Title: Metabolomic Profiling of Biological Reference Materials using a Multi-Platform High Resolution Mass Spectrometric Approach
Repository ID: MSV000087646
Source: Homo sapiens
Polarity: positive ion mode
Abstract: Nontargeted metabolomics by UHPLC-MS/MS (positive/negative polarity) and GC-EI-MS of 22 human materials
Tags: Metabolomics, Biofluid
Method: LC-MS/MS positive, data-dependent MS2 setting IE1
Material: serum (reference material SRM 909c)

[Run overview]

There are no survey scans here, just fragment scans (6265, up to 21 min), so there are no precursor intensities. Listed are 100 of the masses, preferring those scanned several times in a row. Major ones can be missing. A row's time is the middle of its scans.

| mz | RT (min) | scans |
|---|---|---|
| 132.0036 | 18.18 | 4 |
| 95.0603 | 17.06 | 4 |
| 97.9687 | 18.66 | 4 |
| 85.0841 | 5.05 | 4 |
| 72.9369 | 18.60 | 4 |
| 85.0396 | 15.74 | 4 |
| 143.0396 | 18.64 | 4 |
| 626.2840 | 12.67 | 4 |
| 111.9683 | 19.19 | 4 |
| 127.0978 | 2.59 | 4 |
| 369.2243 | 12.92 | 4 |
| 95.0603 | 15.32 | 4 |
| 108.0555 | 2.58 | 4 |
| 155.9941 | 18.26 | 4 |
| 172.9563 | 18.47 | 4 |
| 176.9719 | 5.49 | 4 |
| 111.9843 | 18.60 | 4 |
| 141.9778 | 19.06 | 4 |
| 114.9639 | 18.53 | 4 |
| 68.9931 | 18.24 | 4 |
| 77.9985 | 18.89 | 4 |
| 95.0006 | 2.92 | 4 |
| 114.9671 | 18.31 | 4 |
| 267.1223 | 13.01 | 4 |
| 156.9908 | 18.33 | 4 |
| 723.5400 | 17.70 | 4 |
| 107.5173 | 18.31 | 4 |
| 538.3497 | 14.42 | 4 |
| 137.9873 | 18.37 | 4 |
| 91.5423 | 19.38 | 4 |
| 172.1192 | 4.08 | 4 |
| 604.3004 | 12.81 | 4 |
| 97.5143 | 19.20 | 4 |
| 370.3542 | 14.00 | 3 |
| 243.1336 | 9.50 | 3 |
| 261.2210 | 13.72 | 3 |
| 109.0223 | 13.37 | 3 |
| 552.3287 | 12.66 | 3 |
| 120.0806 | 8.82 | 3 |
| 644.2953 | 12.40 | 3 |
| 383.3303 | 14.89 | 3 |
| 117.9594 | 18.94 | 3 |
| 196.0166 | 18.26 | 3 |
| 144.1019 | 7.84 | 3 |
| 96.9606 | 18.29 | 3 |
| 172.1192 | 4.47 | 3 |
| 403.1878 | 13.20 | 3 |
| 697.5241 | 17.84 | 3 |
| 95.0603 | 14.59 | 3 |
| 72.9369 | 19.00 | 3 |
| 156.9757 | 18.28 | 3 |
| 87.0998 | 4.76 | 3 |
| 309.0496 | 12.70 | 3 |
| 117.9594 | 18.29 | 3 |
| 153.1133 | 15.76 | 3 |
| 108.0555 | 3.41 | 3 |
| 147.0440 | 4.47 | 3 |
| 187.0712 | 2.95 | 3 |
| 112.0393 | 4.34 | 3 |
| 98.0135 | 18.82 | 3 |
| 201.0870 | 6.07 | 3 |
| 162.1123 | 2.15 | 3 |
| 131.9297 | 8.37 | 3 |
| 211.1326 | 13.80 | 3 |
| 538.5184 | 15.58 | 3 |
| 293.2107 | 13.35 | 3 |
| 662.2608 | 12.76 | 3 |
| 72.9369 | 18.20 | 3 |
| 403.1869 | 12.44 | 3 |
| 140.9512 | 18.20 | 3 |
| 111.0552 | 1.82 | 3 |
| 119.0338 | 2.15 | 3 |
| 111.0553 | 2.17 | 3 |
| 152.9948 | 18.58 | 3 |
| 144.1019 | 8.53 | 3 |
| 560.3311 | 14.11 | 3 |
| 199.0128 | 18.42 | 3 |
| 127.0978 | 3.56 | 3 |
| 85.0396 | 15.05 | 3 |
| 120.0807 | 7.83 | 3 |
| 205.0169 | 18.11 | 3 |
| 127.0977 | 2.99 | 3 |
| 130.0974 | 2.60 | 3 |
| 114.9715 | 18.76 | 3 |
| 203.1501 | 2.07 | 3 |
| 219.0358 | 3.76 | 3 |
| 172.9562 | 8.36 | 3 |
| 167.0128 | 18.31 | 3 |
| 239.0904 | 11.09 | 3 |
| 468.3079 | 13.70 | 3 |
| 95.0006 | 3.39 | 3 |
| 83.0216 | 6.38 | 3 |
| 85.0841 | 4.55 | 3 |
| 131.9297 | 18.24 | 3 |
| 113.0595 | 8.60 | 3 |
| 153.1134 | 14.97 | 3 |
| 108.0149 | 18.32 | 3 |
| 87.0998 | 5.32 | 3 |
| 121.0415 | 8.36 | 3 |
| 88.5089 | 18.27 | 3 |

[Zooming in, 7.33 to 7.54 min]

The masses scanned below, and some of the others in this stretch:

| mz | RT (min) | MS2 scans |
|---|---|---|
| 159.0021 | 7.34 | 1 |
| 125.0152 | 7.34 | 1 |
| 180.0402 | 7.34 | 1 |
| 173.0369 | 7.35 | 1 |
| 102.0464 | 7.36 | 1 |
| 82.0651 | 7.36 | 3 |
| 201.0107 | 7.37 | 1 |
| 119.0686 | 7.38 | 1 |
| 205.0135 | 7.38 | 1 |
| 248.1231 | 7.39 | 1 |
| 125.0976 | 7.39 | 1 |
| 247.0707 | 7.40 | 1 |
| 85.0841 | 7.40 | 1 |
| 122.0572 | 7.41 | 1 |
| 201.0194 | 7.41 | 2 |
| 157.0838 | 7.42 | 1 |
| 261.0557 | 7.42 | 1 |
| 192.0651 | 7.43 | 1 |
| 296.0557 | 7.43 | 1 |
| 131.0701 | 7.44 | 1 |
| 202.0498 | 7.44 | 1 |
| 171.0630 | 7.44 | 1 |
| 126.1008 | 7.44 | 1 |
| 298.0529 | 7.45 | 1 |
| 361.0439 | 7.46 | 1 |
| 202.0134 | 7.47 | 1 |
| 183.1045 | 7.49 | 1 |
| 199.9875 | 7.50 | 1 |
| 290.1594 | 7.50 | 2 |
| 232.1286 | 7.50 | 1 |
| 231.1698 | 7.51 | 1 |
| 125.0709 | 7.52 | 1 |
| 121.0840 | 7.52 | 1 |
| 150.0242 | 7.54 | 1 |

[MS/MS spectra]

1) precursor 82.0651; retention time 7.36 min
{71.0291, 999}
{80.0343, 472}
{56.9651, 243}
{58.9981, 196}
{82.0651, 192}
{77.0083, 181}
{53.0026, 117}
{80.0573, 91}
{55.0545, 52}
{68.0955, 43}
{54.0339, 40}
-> Ion formula C5H8N+; adduct and structure open. This ion alone may not settle the call. Much of the strong signal is not assigned to this ion.

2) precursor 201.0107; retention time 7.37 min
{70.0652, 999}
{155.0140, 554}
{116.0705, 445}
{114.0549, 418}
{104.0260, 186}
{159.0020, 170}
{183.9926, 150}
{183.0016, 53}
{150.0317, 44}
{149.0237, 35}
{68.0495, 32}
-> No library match. Formula: undetermined.

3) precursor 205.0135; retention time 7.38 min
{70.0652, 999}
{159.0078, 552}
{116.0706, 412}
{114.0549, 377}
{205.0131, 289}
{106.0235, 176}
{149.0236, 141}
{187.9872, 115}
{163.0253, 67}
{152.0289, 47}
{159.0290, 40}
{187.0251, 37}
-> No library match. Formula: undetermined. Neutral losses: NH3 to 187.9872, CH2O2 to 159.0078.

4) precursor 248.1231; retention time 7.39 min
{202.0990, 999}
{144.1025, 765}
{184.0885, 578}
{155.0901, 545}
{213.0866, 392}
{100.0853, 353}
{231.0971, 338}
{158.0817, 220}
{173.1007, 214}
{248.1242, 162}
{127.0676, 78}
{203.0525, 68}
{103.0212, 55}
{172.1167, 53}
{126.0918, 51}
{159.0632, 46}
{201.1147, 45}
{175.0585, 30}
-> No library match. Formula: undetermined. Neutral losses: NH3 to 231.0971, H2O + NH3 to 213.0866. Small ions: 158.0817 C7H12NO3+, 144.1025 C7H14NO2+.

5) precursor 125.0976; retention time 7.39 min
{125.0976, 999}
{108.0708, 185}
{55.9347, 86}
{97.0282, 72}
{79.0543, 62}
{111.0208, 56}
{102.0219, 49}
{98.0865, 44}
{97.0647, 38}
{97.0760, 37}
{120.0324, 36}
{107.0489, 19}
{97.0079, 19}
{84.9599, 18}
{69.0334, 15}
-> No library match. Formula: undetermined. Neutral losses: NH3 to 108.0708, HCN to 98.0865. Small ions: 97.0647 C6H9O+, 79.0543 C6H7+, 69.0334 C4H5O+.

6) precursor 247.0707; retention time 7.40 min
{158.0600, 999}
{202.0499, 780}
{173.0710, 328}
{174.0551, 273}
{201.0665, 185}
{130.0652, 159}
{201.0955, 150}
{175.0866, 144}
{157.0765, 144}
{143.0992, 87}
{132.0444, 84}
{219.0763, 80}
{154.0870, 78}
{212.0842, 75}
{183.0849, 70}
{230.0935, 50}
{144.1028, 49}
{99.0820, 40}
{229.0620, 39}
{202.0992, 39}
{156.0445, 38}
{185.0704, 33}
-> Ion C12H11N2O4+, likely [M+H]+ of C12H10N2O4; structure open.
Peaks:
219.0763 = C11H11N2O3+ (CO lost)
202.0499 = C11H8NO3+ (CH3NO lost)
201.0665 = C11H9N2O2+ (CH2O2 lost)
175.0866 = C10H11N2O+ (C2O3 lost)
174.0551 = C10H8NO2+ (C2H3NO2 lost)
173.0710 = C10H9N2O+ (C2H2O3 lost)
158.0600 = C10H8NO+ (C2H3NO3 lost)
157.0765 = C10H9N2+ (C2H2O4 lost)
132.0444 = C8H6NO+
130.0652 = C9H8N+
Ranked candidates for C12H10N2O4 [M+H]+:
O=C1NC2(C(=O)O)CCC(=O)N2c2ccccc21 0.15
other 0.85

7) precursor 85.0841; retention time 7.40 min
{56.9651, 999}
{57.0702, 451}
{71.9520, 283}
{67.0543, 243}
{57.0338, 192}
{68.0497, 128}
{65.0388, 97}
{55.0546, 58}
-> Ion formula C5H10N+; adduct and structure open. The selected precursor is its M+1 isotope peak.

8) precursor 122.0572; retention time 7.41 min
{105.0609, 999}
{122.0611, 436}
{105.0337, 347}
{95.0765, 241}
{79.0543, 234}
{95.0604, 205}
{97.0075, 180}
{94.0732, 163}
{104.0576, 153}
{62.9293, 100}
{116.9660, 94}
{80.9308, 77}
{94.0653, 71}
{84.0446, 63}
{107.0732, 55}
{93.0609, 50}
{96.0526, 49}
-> Tentative composition C5H9NNaO+. This ion alone may not settle the call.

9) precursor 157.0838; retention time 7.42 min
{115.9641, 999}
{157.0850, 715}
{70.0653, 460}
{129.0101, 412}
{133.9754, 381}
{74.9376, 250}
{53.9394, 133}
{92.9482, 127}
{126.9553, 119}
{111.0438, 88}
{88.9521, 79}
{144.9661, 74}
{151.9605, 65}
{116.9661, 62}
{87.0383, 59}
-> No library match. Formula: undetermined. Small ions: 111.0438 C6H7O2+.

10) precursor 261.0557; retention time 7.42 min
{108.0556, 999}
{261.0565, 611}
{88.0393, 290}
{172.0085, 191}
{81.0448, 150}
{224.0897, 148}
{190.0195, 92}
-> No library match. Formula: undetermined. Small ions: 108.0556 C5H6N3+, 88.0393 C3H6NO2+, 81.0448 C4H5N2+.

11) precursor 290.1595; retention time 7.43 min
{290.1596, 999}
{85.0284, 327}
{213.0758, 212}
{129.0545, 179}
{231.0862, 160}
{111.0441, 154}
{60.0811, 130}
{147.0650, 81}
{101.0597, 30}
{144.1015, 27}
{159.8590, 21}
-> Lipid CAR 6:1;O2 (C13H23NO6, [M+H]+), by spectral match.
Peaks:
290.1596 = C13H24NO6+ precursor
231.0862 = C10H15O6+ (C3H9N lost)
213.0758 = C10H13O5+
144.1015 = C7H14NO2+
129.0545 = C6H9O3+
111.0441 = C6H7O2+
85.0284 = C4H5O2+
60.0811 = C3H10N+

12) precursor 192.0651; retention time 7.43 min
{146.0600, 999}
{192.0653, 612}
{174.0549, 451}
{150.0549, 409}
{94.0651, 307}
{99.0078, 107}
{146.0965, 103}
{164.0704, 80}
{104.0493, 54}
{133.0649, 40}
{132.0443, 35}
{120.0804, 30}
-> Ion C10H10NO3+, likely [M+H]+ of C10H9NO3; structure open.
Peaks:
192.0653 = C10H10NO3+ precursor
174.0549 = C10H8NO2+ (H2O lost)
164.0704 = C9H10NO2+ (CO lost)
150.0549 = C8H8NO2+ (C2H2O lost)
146.0600 = C9H8NO+ (CH2O2 lost)
133.0649 = C9H9O+ (CHNO2 lost)
104.0493 = C7H6N+ (C3H4O3 lost)
99.0078 = C4H3O3+ (C6H7N lost)
94.0651 = C6H8N+ (C4H2O3 lost)

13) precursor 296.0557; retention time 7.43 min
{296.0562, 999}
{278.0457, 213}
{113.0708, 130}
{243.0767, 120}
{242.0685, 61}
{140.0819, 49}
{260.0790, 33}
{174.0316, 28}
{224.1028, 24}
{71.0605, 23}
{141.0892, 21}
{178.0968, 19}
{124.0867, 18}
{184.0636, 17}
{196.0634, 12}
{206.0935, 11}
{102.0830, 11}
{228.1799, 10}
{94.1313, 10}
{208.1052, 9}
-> Tentative composition C11H15NNaO5S+. This ion alone may not settle the call.

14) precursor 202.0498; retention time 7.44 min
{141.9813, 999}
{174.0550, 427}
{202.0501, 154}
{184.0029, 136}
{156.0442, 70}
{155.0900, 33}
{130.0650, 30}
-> Ion formula C11H8NO3+; adduct and structure open. Much of the strong signal is not assigned to this ion.

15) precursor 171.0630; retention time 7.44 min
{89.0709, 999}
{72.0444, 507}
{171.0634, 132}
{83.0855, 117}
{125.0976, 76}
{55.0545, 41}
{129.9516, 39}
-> Tentative composition C6H12NaO4+.

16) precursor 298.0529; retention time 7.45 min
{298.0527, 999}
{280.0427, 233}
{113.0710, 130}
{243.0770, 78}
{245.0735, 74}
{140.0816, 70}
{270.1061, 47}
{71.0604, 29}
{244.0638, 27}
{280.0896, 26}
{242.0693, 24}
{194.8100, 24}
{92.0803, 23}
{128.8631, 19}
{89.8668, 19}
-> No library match. Formula: undetermined. Neutral losses: H2O to 280.0427. Small ions: 71.0604 C3H7N2+.

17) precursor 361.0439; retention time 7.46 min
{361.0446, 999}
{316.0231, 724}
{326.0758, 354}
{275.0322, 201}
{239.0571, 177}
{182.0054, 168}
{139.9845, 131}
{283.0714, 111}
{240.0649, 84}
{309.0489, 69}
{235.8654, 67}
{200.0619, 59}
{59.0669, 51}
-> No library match. Ranked ion formulas (unconfirmed): C14H18ClN2O3S2+ 0.25. Neutral losses: CH3NO to 316.0231.

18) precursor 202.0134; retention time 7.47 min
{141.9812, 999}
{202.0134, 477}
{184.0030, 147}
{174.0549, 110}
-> Reads as calcium adduct ion (CaC4H8N3O4+).

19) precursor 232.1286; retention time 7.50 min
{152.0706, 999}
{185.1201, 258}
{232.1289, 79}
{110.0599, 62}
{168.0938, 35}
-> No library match. Ranked ion formulas (unconfirmed): C9H18N3O4+ 0.27. Small ions: 110.0599 C6H8NO+.

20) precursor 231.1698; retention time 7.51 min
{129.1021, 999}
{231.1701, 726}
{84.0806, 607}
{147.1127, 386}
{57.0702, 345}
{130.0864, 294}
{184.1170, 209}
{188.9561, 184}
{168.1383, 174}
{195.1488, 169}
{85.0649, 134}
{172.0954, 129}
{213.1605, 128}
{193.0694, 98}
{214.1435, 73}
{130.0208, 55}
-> Ion C11H23N2O3+, likely [M+H]+ of C11H22N2O3; structure open.
Peaks:
231.1701 = C11H23N2O3+ precursor
214.1435 = C11H20NO3+ (NH3 lost)
213.1605 = C11H21N2O2+ (H2O lost)
195.1488 = C11H19N2O+ (2 H2O lost)
168.1383 = C10H18NO+ (CH5NO2 lost)
147.1127 = C6H15N2O2+ (C5H8O lost)
130.0864 = C6H12NO2+
129.1021 = C6H13N2O+
85.0649 = C5H9O+
84.0806 = C5H10N+
57.0702 = C4H9+
Ranked candidates for C11H22N2O3 [M+H]+:
6-amino-2-(3-methylbutanoylamino)hexanoic acid, CC(C)CC(=O)NC(CCCCN)C(=O)O 0.12
Lys-C5:0, CCCCC(=O)NC(CCCCN)C(=O)O (in silico) 0.12
2-amino-6-(pentanoylamino)hexanoic acid, CCCCC(=O)NCCCCC(N)C(=O)O (in silico) 0.03
other 0.73

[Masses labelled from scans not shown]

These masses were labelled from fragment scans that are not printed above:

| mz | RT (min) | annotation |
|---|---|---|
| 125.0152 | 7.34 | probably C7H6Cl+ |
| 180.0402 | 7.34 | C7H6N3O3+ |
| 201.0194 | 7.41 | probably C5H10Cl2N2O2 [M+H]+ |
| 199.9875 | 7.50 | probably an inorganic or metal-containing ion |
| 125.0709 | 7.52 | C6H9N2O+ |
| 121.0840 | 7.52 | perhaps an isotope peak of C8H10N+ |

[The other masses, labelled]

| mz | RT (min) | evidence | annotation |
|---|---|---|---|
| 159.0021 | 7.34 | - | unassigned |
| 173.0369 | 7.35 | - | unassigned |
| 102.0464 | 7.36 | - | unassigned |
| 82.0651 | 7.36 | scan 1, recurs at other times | probably C5H8N+ (the spectrum may be mixed) (perhaps background, or a peak's tail) |
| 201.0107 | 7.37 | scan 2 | unassigned |
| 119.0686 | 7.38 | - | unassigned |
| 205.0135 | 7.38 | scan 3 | unassigned |
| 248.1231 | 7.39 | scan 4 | unassigned |
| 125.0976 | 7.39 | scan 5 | unassigned |
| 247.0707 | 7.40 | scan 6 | probably C12H10N2O4 [M+H]+ |
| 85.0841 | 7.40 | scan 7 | perhaps an isotope peak of C5H10N+ |
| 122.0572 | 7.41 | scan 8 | tentatively C5H9NNaO+ |
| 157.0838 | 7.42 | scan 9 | unassigned |
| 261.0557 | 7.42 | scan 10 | unassigned |
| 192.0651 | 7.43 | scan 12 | probably C10H9NO3 [M+H]+ |
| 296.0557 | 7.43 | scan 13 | tentatively C11H15NNaO5S+ |
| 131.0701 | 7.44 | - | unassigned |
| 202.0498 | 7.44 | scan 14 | probably C11H8NO3+ (the spectrum may be mixed) |
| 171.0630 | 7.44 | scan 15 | tentatively C6H12NaO4+ |
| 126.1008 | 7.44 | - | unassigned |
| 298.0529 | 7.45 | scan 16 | unassigned |
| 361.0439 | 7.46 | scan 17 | unassigned |
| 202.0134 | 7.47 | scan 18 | probably a calcium adduct ion |
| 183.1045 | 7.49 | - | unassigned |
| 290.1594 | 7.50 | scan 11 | putatively CAR 6:1;O2, C13H23NO6 [M+H]+ |
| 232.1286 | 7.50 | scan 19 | unassigned |
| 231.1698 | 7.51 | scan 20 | probably C11H22N2O3 [M+H]+ |
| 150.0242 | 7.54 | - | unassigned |